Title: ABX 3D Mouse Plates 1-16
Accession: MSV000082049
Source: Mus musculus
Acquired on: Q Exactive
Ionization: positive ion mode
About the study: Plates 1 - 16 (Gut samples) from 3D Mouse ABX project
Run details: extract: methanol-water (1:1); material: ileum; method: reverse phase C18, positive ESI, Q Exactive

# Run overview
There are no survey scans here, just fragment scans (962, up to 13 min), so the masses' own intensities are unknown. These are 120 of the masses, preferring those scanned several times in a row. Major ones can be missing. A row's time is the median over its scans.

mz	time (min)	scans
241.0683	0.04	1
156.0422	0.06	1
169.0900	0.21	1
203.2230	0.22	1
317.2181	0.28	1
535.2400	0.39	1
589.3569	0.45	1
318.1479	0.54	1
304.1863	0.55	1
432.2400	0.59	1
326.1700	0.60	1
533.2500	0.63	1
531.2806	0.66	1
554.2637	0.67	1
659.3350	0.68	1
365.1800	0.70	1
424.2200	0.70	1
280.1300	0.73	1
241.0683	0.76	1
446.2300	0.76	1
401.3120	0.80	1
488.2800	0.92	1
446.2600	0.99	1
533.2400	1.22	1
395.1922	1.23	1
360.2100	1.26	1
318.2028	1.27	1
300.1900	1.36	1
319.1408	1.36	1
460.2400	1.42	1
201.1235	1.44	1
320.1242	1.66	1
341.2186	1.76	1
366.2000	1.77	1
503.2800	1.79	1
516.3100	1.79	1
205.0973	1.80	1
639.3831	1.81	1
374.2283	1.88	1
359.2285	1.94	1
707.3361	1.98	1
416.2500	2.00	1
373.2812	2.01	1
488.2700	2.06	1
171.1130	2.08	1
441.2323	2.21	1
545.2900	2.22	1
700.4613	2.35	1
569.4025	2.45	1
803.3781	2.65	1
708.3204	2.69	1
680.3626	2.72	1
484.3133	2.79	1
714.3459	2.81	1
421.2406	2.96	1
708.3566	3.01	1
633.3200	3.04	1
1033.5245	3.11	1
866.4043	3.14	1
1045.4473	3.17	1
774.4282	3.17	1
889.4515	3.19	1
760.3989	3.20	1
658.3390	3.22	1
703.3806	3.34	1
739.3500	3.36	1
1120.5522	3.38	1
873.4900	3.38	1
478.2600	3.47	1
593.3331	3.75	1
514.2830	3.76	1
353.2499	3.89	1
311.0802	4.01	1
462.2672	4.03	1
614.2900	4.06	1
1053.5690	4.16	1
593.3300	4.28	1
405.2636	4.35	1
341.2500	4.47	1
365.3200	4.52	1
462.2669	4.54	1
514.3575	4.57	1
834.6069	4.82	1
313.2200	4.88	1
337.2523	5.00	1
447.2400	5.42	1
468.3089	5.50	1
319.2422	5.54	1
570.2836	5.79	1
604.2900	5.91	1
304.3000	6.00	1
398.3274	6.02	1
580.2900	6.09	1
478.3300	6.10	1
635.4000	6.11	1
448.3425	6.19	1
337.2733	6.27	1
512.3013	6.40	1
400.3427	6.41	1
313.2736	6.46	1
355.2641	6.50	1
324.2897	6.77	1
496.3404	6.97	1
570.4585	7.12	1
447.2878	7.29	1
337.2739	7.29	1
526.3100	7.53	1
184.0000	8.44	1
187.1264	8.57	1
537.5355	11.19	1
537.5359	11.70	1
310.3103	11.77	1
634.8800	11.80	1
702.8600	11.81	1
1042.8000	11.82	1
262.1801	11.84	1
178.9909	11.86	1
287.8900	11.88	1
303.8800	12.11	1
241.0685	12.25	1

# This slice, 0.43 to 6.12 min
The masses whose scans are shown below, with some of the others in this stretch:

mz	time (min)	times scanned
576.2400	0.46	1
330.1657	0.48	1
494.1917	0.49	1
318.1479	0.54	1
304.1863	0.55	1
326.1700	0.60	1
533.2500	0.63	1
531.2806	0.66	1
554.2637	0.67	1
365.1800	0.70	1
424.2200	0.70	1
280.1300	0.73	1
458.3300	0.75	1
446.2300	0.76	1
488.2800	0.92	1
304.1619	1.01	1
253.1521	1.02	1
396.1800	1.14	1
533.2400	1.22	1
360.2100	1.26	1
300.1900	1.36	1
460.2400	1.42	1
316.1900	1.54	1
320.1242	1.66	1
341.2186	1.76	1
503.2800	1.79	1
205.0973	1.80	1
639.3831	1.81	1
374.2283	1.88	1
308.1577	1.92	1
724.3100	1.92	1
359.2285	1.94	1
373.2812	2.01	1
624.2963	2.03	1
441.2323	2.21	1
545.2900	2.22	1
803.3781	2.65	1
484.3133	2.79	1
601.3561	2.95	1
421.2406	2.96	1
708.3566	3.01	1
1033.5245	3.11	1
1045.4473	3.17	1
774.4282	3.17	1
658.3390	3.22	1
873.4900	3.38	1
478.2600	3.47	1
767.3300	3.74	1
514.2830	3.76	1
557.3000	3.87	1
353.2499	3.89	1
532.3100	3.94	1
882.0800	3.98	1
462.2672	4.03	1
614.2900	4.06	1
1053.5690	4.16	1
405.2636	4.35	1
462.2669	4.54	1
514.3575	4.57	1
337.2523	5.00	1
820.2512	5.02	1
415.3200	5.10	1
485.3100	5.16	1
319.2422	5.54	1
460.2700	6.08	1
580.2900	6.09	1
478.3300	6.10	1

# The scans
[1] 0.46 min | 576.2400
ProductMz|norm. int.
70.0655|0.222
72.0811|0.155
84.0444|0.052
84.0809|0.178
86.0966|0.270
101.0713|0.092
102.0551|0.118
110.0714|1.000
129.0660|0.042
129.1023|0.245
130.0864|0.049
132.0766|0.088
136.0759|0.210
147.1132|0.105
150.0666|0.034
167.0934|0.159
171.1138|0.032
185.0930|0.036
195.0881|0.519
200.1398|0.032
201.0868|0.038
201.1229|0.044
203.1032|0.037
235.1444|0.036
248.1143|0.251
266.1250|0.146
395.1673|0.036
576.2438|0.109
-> Ion C25H34N7O9+, likely [M+H]+ of C25H33N7O9; structure open. Estimated probability 0.94. Class: Polypeptides.
Ranked candidates for C25H33N7O9 [M+H]+: CC(NC(=O)CNC(=O)C(N)Cc1cnc[nH]1)C(=O)NC(CCC(=O)O)C(=O)NC(Cc1ccc(O)cc1)C(=O)O (in silico) 0.18 | other 0.82
Annotated peaks: 70.0655 = C4H8N+ | 72.0811 = C4H10N+ | 84.0444 = C4H6NO+ | 84.0809 = C5H10N+ | 86.0966 = C5H12N+ | 101.0713 = C4H9N2O+ | 102.0551 = C4H8NO2+ | 110.0714 = C5H8N3+ | 129.0660 = C5H9N2O2+ | 130.0864 = C6H12NO2+ | 132.0766 = C4H10N3O2+ | 136.0759 = C8H10NO+ | 147.1132 = C6H15N2O2+ | 167.0934 = C7H11N4O+ | 195.0881 = C8H11N4O2+ | 201.1229 = C9H17N2O3+ | 248.1143 = C11H14N5O2+ | 266.1250 = C11H16N5O3+ | 576.2438 = C25H34N7O9+ precursor

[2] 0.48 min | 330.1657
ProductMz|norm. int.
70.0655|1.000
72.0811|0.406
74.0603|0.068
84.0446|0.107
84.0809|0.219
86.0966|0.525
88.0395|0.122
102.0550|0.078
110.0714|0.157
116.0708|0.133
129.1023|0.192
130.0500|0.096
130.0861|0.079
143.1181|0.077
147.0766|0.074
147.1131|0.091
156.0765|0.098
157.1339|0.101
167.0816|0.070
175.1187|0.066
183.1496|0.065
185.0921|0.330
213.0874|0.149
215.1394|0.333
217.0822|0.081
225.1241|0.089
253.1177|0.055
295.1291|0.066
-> Ion formula C14H24N3O6+; adduct and structure open. This ion alone may not settle the call. Estimated probability 0.92.
Annotated peaks: 70.0655 = C4H8N+ | 72.0811 = C4H10N+ | 74.0603 = C3H8NO+ | 84.0446 = C4H6NO+ | 84.0809 = C5H10N+ | 86.0966 = C5H12N+ | 88.0395 = C3H6NO2+ | 102.0550 = C4H8NO2+ | 110.0714 = C5H8N3+ | 116.0708 = C5H10NO2+ | 130.0500 = C5H8NO3+ | 130.0861 = C6H12NO2+ | 143.1181 = C7H15N2O+ | 147.0766 = C5H11N2O3+ | 147.1131 = C6H15N2O2+ | 156.0765 = C6H10N3O2+ | 157.1339 = C8H17N2O+ | 167.0816 = C8H11N2O2+ | 183.1496 = C10H19N2O+ | 185.0921 = C8H13N2O3+ | 213.0874 = C9H13N2O4+ | 215.1394 = C10H19N2O3+ | 217.0822 = C8H13N2O5+ | 225.1241 = C11H17N2O3+ | 253.1177 = C12H17N2O4+ (C2H7NO2 lost) | 295.1291 = C14H19N2O5+ (H2O + NH3 lost)

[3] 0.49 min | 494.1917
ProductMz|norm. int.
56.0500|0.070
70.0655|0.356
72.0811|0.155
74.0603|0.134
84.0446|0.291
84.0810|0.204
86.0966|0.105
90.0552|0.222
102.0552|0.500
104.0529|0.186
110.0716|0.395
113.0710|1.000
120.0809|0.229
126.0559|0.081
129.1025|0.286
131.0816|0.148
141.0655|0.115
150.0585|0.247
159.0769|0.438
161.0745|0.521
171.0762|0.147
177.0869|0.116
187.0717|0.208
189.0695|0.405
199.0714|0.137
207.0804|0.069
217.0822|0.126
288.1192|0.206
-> Ion C18H32N5O9S+, likely [M+H]+ of C18H31N5O9S; structure open. Estimated probability 0.98. Class: Polypeptides.
Ranked candidates for C18H31N5O9S [M+H]+: CSCCC(NC(=O)CN)C(=O)NC(CCC(=O)O)C(=O)NC(CO)C(=O)NC(C)C(=O)O (in silico) 0.17 | other 0.83
Annotated peaks: 56.0500 = C3H6N+ | 70.0655 = C4H8N+ | 72.0811 = C4H10N+ | 74.0603 = C3H8NO+ | 84.0446 = C4H6NO+ | 84.0810 = C5H10N+ | 86.0966 = C5H12N+ | 90.0552 = C3H8NO2+ | 102.0552 = C4H8NO2+ | 104.0529 = C4H10NS+ | 110.0716 = C5H8N3+ | 113.0710 = C5H9N2O+ | 120.0809 = C8H10N+ | 126.0559 = C6H8NO2+ | 131.0816 = C5H11N2O2+ | 141.0655 = C6H9N2O2+ | 150.0585 = C5H12NO2S+ | 159.0769 = C6H11N2O3+ | 161.0745 = C6H13N2OS+ | 171.0762 = C7H11N2O3+ | 177.0869 = C6H13N2O4+ | 187.0717 = C7H11N2O4+ | 199.0714 = C8H11N2O4+ | 217.0822 = C8H13N2O5+ | 288.1192 = C11H18N3O6+

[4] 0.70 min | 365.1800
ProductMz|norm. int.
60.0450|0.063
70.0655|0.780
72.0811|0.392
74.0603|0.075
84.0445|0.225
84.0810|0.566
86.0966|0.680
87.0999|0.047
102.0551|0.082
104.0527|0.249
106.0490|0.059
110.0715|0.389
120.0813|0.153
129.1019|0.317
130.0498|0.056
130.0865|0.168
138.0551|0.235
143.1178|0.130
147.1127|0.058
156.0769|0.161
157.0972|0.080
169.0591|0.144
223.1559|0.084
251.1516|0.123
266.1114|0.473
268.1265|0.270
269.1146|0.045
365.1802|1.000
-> Ion C15H26N4NaO5+, likely [M+Na]+ of C15H26N4O5; structure open. This ion alone may not settle the call. Estimated probability 0.91.
Annotated peaks: 60.0450 = C2H6NO+ | 70.0655 = C4H8N+ | 72.0811 = C4H10N+ | 74.0603 = C3H8NO+ | 84.0445 = C4H6NO+ | 84.0810 = C5H10N+ | 86.0966 = C5H12N+ | 102.0551 = C4H8NO2+ | 110.0715 = C5H8N3+ | 120.0813 = C8H10N+ | 130.0498 = C5H8NO3+ | 130.0865 = C6H12NO2+ | 138.0551 = C7H8NO2+ | 143.1178 = C7H15N2O+ | 147.1127 = C6H15N2O2+ | 156.0769 = C6H10N3O2+ | 157.0972 = C7H13N2O2+ | 169.0591 = C5H10N2NaO3+ | 223.1559 = C11H19N4O+ | 266.1114 = C10H17N3NaO4+ (C5H9NO lost) | 268.1265 = C10H19N3NaO4+ (C5H7NO lost) | 269.1146 = C12H17N2O5+ (C3H9N2Na lost) | 365.1802 = C15H26N4NaO5+ precursor

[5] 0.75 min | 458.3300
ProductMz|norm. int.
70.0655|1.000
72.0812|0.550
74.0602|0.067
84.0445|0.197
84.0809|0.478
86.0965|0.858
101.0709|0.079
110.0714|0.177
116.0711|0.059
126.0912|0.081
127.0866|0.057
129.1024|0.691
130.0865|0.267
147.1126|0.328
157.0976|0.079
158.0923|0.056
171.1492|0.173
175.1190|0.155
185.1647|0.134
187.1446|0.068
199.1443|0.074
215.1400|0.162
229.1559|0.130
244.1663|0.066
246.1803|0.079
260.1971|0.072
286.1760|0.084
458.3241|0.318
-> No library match. Formula: undetermined. Fragments with one fitting formula: 171.1492 C9H19N2O+, 158.0923 C6H12N3O2+, 157.0976 C7H13N2O2+, 147.1126 C6H15N2O2+, 130.0865 C6H12NO2+, 127.0866 C6H11N2O+, 126.0912 C7H12NO+, 116.0711 C5H10NO2+, 110.0714 C5H8N3+, 101.0709 C4H9N2O+, 86.0965 C5H12N+, 84.0809 C5H10N+, 84.0445 C4H6NO+, 74.0602 C3H8NO+, 72.0812 C4H10N+, 70.0655 C4H8N+.

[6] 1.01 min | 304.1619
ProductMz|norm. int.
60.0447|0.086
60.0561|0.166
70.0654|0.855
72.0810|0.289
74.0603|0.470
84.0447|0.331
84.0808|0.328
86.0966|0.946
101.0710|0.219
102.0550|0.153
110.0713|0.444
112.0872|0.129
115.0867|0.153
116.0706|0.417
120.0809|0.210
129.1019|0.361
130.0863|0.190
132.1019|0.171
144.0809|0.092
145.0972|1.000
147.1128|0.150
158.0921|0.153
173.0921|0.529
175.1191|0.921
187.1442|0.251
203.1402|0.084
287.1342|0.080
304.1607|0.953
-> Formula only (level 4): C11H21N5O5, [M+H]+.
Annotated peaks: 60.0447 = C2H6NO+ | 70.0654 = C4H8N+ | 72.0810 = C4H10N+ | 74.0603 = C3H8NO+ | 84.0447 = C4H6NO+ | 84.0808 = C5H10N+ | 86.0966 = C5H12N+ | 101.0710 = C4H9N2O+ | 102.0550 = C4H8NO2+ | 110.0713 = C5H8N3+ | 112.0872 = C5H10N3+ | 115.0867 = C5H11N2O+ | 116.0706 = C5H10NO2+ | 120.0809 = C8H10N+ | 130.0863 = C6H12NO2+ | 132.1019 = C6H14NO2+ | 145.0972 = C6H13N2O2+ | 147.1128 = C6H15N2O2+ | 158.0921 = C6H12N3O2+ | 173.0921 = C7H13N2O3+ | 175.1191 = C6H15N4O2+ | 187.1442 = C9H19N2O2+ | 203.1402 = C9H19N2O3+ | 304.1607 = C11H22N5O5+ precursor

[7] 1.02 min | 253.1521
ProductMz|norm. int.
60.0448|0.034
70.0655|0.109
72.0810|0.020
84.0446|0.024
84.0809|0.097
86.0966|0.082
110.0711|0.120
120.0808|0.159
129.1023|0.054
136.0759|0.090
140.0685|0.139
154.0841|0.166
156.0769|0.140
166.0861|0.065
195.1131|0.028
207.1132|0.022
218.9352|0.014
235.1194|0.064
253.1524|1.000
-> Ion C11H22N2NaO3+, likely [M+Na]+ of C11H22N2O3; structure open. Estimated probability 0.90. Class: Carboxylic acids and derivatives.
Annotated peaks: 60.0448 = C2H6NO+ | 70.0655 = C4H8N+ | 72.0810 = C4H10N+ | 84.0446 = C4H6NO+ | 84.0809 = C5H10N+ | 86.0966 = C5H12N+ | 120.0808 = C8H10N+ | 136.0759 = C8H10NO+ | 140.0685 = C5H11NNaO2+ | 154.0841 = C6H13NNaO2+ (C5H9NO lost) | 166.0861 = C9H12NO2+ | 253.1524 = C11H22N2NaO3+ precursor

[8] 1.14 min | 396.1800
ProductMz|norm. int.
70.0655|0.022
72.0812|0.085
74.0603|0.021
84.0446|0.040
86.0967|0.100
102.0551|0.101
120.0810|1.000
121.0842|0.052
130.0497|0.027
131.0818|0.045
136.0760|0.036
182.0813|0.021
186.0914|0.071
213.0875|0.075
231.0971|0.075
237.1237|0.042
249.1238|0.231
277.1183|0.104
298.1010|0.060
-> Ion formula C15H30N3O7S+; adduct and structure open. This ion alone may not settle the call. Estimated probability 0.95.
Annotated peaks: 72.0812 = C4H10N+ | 86.0967 = C5H12N+ | 102.0551 = C4H8NO2+ | 120.0810 = C8H10N+ | 131.0818 = C5H11N2O2+ | 186.0914 = C12H12NO+ | 213.0875 = C9H13N2O4+ | 231.0971 = C9H15N2O5+ | 237.1237 = C12H17N2O3+ | 249.1238 = C13H17N2O3+ | 277.1183 = C14H17N2O4+

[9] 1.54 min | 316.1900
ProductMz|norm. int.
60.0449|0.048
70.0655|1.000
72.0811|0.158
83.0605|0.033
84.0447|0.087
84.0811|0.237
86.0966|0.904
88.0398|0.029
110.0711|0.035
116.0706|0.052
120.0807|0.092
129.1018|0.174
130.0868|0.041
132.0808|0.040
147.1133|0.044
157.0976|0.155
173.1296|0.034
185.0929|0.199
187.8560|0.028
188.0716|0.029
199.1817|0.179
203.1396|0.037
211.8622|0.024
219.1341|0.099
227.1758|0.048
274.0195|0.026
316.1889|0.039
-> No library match. Ranked ion formulas (unconfirmed): C19H26NO3+ 0.29. Fragments with one fitting formula: 120.0807 C8H10N+, 116.0706 C5H10NO2+, 86.0966 C5H12N+, 84.0811 C5H10N+, 84.0447 C4H6NO+, 72.0811 C4H10N+, 70.0655 C4H8N+.

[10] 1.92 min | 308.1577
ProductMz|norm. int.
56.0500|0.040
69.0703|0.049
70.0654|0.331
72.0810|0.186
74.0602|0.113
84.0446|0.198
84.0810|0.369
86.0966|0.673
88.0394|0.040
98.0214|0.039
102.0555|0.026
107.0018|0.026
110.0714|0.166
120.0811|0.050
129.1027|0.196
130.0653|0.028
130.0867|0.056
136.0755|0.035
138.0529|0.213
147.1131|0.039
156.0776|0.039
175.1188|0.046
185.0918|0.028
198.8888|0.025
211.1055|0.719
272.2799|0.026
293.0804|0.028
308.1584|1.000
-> Ion C13H23N3NaO4+, likely [M+Na]+ of C13H23N3O4; structure open. Estimated probability 0.92.
Annotated peaks: 56.0500 = C3H6N+ | 69.0703 = C5H9+ | 70.0654 = C4H8N+ | 72.0810 = C4H10N+ | 74.0602 = C3H8NO+ | 84.0446 = C4H6NO+ | 84.0810 = C5H10N+ | 86.0966 = C5H12N+ | 88.0394 = C3H6NO2+ | 98.0214 = C2H5NNaO2+ | 110.0714 = C5H8N3+ | 120.0811 = C8H10N+ | 130.0867 = C6H12NO2+ | 136.0755 = C8H10NO+ | 138.0529 = C5H9NNaO2+ | 147.1131 = C6H15N2O2+ | 156.0776 = C6H10N3O2+ | 211.1055 = C8H16N2NaO3+ (C5H7NO lost) | 308.1584 = C13H23N3NaO4+ precursor

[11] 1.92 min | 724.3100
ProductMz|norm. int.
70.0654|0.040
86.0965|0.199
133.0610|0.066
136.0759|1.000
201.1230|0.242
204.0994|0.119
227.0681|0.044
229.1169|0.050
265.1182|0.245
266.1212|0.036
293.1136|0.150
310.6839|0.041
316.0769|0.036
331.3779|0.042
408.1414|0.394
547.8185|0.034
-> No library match. Formula: undetermined. Fragments with one fitting formula: 136.0759 C8H10NO+, 86.0965 C5H12N+.

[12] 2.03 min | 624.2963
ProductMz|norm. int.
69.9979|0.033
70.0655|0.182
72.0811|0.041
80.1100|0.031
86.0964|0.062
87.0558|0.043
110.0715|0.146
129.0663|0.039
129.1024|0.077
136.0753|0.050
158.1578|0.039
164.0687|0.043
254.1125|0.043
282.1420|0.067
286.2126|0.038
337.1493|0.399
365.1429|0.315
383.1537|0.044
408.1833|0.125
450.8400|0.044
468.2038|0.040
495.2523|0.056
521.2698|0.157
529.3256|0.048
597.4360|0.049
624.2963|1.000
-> Ion C25H43N7NaO10+, likely [M+Na]+ of C25H43N7O10; structure open. This ion alone may not settle the call. Estimated probability 0.91.
Annotated peaks: 70.0655 = C4H8N+ | 72.0811 = C4H10N+ | 86.0964 = C5H12N+ | 87.0558 = C3H7N2O+ | 110.0715 = C5H8N3+ | 129.0663 = C5H9N2O2+ | 136.0753 = C8H10NO+ | 254.1125 = C10H13N7Na+ | 286.2126 = C14H28N3O3+ | 521.2698 = C22H38N6NaO7+ | 624.2963 = C25H43N7NaO10+ precursor

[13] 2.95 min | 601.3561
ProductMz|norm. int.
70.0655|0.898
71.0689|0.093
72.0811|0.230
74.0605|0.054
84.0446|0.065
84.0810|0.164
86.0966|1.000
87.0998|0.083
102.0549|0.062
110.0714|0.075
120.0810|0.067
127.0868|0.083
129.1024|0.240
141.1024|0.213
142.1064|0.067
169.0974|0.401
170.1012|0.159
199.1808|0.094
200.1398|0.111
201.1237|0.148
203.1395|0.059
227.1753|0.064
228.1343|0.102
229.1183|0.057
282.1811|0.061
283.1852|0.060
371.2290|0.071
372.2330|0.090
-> Level 4: C27H48N6O9 | [M+H]+.
Annotated peaks: 70.0655 = C4H8N+ | 72.0811 = C4H10N+ | 74.0605 = C3H8NO+ | 84.0446 = C4H6NO+ | 84.0810 = C5H10N+ | 86.0966 = C5H12N+ | 102.0549 = C4H8NO2+ | 110.0714 = C5H8N3+ | 120.0810 = C8H10N+ | 127.0868 = C6H11N2O+ | 141.1024 = C7H13N2O+ | 169.0974 = C8H13N2O2+ | 199.1808 = C11H23N2O+ | 200.1398 = C9H18N3O2+ | 201.1237 = C9H17N2O3+ | 203.1395 = C9H19N2O3+ | 227.1753 = C12H23N2O2+ | 228.1343 = C10H18N3O3+ | 229.1183 = C10H17N2O4+ | 282.1811 = C14H24N3O3+

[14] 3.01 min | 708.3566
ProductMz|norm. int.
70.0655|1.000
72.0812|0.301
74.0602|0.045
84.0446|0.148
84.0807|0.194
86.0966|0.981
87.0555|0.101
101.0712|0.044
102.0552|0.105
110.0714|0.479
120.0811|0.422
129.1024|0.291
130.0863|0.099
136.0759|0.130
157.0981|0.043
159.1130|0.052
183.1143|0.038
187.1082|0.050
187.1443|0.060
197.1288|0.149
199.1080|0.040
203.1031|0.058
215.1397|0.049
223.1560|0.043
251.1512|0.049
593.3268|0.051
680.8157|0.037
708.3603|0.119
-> Ion formula C32H50N7O11+; adduct and structure open. This ion alone may not settle the call. Estimated probability 0.95.
Annotated peaks: 70.0655 = C4H8N+ | 72.0812 = C4H10N+ | 74.0602 = C3H8NO+ | 84.0446 = C4H6NO+ | 84.0807 = C5H10N+ | 86.0966 = C5H12N+ | 87.0555 = C3H7N2O+ | 101.0712 = C4H9N2O+ | 102.0552 = C4H8NO2+ | 110.0714 = C5H8N3+ | 120.0811 = C8H10N+ | 130.0863 = C6H12NO2+ | 136.0759 = C8H10NO+ | 157.0981 = C7H13N2O2+ | 159.1130 = C7H15N2O2+ | 187.1082 = C8H15N2O3+ | 187.1443 = C9H19N2O2+ | 197.1288 = C10H17N2O2+ | 199.1080 = C9H15N2O3+ | 203.1031 = C8H15N2O4+ | 215.1397 = C10H19N2O3+ | 223.1560 = C11H19N4O+ | 251.1512 = C12H19N4O2+ | 708.3603 = C32H50N7O11+ precursor

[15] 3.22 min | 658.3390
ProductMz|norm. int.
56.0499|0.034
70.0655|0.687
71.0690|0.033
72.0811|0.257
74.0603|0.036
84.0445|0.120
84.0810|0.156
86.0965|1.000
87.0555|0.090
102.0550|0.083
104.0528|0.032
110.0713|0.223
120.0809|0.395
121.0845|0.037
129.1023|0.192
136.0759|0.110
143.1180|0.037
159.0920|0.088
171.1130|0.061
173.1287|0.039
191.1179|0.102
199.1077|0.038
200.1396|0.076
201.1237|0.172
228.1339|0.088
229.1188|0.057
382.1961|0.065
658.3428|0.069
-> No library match. Formula: undetermined. Fragments with one fitting formula: 171.1130 C8H15N2O2+, 159.0920 C10H11N2+, 136.0759 C8H10NO+, 120.0809 C8H10N+, 110.0713 C5H8N3+, 102.0550 C4H8NO2+, 87.0555 C3H7N2O+, 86.0965 C5H12N+, 84.0810 C5H10N+, 84.0445 C4H6NO+, 72.0811 C4H10N+, 70.0655 C4H8N+.

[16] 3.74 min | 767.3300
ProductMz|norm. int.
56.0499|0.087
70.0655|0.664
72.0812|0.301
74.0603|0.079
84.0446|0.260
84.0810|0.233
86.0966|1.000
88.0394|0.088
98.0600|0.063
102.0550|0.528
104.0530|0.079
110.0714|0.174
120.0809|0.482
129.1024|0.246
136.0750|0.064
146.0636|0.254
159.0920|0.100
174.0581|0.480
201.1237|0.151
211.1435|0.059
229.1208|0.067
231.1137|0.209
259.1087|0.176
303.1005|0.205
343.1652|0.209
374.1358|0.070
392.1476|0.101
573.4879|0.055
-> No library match. Formula: undetermined. Fragments with one fitting formula: 159.0920 C10H11N2+, 120.0809 C8H10N+, 110.0714 C5H8N3+, 102.0550 C4H8NO2+, 98.0600 C5H8NO+, 88.0394 C3H6NO2+, 86.0966 C5H12N+, 84.0810 C5H10N+, 84.0446 C4H6NO+, 74.0603 C3H8NO+, 72.0812 C4H10N+, 70.0655 C4H8N+, 56.0499 C3H6N+.

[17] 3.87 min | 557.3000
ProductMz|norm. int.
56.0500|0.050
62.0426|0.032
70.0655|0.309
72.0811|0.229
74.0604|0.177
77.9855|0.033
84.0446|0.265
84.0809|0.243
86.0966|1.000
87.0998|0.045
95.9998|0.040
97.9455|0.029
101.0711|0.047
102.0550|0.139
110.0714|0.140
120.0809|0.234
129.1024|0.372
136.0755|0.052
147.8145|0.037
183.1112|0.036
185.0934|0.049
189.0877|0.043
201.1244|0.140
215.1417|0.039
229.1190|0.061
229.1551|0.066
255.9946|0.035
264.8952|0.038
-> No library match. Formula: undetermined. Fragments with one fitting formula: 136.0755 C8H10NO+, 120.0809 C8H10N+, 110.0714 C5H8N3+, 102.0550 C4H8NO2+, 86.0966 C5H12N+, 84.0809 C5H10N+, 84.0446 C4H6NO+, 74.0604 C3H8NO+, 72.0811 C4H10N+, 70.0655 C4H8N+.

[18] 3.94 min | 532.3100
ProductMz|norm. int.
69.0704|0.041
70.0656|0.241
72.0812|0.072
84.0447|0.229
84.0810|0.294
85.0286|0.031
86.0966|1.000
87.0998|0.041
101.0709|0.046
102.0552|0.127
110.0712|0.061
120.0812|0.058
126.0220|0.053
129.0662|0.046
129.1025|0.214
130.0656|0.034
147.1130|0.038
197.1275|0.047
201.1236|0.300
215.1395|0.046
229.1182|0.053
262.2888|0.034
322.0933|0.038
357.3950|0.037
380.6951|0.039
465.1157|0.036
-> Ion formula probably C25H43N5NaO6+. Estimated probability 0.76.
Annotated peaks: 69.0704 = C5H9+ | 70.0656 = C4H8N+ | 72.0812 = C4H10N+ | 84.0447 = C4H6NO+ | 84.0810 = C5H10N+ | 86.0966 = C5H12N+ | 101.0709 = C4H9N2O+ | 102.0552 = C4H8NO2+ | 110.0712 = C5H8N3+ | 120.0812 = C8H10N+ | 129.0662 = C5H9N2O2+ | 201.1236 = C9H17N2O3+ | 215.1395 = C10H19N2O3+ | 229.1182 = C10H17N2O4+

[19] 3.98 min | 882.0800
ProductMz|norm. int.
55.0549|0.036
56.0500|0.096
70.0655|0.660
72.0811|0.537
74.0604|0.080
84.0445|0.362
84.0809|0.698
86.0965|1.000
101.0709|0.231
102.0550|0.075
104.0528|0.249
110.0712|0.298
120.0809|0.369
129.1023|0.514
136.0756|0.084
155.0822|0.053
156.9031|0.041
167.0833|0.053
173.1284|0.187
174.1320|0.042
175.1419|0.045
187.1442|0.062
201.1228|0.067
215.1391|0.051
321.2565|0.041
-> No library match. Formula: undetermined. Fragments with one fitting formula: 173.1284 C8H17N2O2+, 155.0822 C7H11N2O2+, 136.0756 C8H10NO+, 120.0809 C8H10N+, 110.0712 C5H8N3+, 102.0550 C4H8NO2+, 101.0709 C4H9N2O+, 86.0965 C5H12N+, 84.0809 C5H10N+, 84.0445 C4H6NO+, 74.0604 C3H8NO+, 72.0811 C4H10N+, 70.0655 C4H8N+, 56.0500 C3H6N+.

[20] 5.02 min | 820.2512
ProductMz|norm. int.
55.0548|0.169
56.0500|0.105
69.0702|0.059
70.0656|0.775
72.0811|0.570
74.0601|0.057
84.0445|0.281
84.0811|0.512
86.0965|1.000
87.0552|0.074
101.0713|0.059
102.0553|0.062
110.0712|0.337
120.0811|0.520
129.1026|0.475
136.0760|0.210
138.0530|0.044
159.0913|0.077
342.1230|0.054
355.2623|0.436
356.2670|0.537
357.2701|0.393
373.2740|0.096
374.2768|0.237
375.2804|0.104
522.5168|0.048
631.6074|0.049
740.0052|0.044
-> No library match. Formula: undetermined. Fragments with one fitting formula: 159.0913 C10H11N2+, 136.0760 C8H10NO+, 120.0811 C8H10N+, 110.0712 C5H8N3+, 102.0553 C4H8NO2+, 101.0713 C4H9N2O+, 87.0552 C3H7N2O+, 86.0965 C5H12N+, 84.0811 C5H10N+, 84.0445 C4H6NO+, 74.0601 C3H8NO+, 72.0811 C4H10N+, 70.0656 C4H8N+, 69.0702 C5H9+, 56.0500 C3H6N+, 55.0548 C4H7+.

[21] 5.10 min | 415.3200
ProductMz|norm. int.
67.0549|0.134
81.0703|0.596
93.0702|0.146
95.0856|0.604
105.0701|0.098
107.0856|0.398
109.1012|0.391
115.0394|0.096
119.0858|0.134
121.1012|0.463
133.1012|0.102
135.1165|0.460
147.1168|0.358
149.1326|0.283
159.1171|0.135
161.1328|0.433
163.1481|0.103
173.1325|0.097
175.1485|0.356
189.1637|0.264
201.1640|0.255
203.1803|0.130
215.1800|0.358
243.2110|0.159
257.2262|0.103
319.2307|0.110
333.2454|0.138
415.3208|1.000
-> Level 3: related to the [M+H-2H2O]+ ion of ChenoDeoxyCholic acid, CC(CCC(=O)O)C1CCC2C3C(O)CC4CC(O)CCC4(C)C3CCC12C, with +C3H6O (+58.0419 Da). (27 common, 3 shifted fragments) That gives C27H43O3+. The link is tentative.
Annotated peaks: 67.0549 = C5H7+ | 81.0703 = C6H9+ | 93.0702 = C7H9+ | 95.0856 = C7H11+ | 105.0701 = C8H9+ | 107.0856 = C8H11+ | 109.1012 = C8H13+ | 119.0858 = C9H11+ | 121.1012 = C9H13+ | 133.1012 = C10H13+ | 135.1165 = C10H15+ | 147.1168 = C11H15+ | 149.1326 = C11H17+ | 159.1171 = C12H15+ | 161.1328 = C12H17+ | 163.1481 = C12H19+ | 173.1325 = C13H17+ | 175.1485 = C13H19+ | 189.1637 = C14H21+ | 201.1640 = C15H21+ | 203.1803 = C15H23+ | 215.1800 = C16H23+ | 243.2110 = C18H27+ | 257.2262 = C19H29+ | 415.3208 = C27H43O3+ precursor

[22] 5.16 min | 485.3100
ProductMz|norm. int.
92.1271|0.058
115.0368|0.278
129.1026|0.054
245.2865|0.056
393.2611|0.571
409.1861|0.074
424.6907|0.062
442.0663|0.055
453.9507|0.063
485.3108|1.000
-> Ion formula C24H46NaO8+; adduct and structure open. Estimated probability 0.91.
Annotated peaks: 115.0368 = C3H8NaO3+ | 393.2611 = C21H38NaO5+ (C3H8O3 lost) | 485.3108 = C24H46NaO8+ precursor

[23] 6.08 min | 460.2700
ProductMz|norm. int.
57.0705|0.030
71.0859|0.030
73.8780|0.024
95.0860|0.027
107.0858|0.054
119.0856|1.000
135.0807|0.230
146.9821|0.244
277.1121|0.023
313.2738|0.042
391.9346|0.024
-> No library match. Ranked ion formulas (unconfirmed): C26H38NO6+ 0.66. Under C26H38NO6+: peaks explained: 135.0807 C9H11O+, 119.0856 C9H11+, 107.0858 C8H11+.

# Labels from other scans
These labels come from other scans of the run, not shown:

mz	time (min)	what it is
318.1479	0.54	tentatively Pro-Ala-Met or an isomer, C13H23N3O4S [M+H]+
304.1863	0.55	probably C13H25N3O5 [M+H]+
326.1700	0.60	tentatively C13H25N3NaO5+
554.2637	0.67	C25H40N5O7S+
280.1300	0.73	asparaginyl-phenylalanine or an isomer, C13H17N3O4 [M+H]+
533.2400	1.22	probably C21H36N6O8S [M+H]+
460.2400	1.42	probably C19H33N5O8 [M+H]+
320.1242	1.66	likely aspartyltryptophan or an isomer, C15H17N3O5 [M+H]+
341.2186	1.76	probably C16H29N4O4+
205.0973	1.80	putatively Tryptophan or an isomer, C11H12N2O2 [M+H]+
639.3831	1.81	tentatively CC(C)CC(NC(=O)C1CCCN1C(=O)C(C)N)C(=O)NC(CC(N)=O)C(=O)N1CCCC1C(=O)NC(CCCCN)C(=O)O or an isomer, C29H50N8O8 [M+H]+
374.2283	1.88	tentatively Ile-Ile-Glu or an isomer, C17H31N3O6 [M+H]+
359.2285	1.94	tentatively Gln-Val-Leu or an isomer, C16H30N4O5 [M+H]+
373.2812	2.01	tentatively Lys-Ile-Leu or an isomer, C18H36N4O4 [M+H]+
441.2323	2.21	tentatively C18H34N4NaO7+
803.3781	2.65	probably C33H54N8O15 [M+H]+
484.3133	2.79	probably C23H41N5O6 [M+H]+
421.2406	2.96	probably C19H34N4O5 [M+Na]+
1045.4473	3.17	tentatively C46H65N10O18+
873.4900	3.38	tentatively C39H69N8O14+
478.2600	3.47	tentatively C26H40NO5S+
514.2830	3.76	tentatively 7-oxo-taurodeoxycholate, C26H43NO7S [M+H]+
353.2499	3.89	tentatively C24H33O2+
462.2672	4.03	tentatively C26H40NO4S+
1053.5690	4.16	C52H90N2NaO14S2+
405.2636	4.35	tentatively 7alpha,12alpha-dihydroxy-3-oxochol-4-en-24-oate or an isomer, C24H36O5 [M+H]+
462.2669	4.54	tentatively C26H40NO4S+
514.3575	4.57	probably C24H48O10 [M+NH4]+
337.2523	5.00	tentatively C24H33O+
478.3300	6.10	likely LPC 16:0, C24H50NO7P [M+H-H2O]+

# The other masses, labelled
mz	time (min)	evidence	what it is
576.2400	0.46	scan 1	probably C25H33N7O9 [M+H]+
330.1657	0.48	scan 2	probably C14H24N3O6+
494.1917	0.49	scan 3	probably C18H31N5O9S [M+H]+
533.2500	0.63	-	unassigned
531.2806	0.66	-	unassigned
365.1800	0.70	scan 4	probably C15H26N4O5 [M+Na]+
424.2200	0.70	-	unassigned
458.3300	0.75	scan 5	unassigned
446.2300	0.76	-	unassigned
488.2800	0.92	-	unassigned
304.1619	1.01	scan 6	probably C11H21N5O5 [M+H]+
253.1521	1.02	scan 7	probably C11H22N2O3 [M+Na]+
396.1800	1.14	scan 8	probably C15H30N3O7S+
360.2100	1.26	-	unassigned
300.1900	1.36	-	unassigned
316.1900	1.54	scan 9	unassigned
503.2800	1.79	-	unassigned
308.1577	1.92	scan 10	probably C13H23N3O4 [M+Na]+
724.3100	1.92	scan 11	unassigned
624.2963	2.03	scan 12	probably C25H43N7O10 [M+Na]+
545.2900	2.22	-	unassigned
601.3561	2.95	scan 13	probably C27H48N6O9 [M+H]+
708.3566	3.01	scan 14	probably C32H50N7O11+
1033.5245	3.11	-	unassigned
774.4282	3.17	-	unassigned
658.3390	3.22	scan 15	unassigned
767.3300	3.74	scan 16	unassigned
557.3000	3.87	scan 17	unassigned
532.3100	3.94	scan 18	tentatively C25H43N5NaO6+
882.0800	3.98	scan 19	unassigned
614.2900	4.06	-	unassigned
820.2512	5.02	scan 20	unassigned
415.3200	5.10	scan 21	C27H43O3+
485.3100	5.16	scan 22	C24H46NaO8+
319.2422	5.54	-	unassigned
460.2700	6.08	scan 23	unassigned
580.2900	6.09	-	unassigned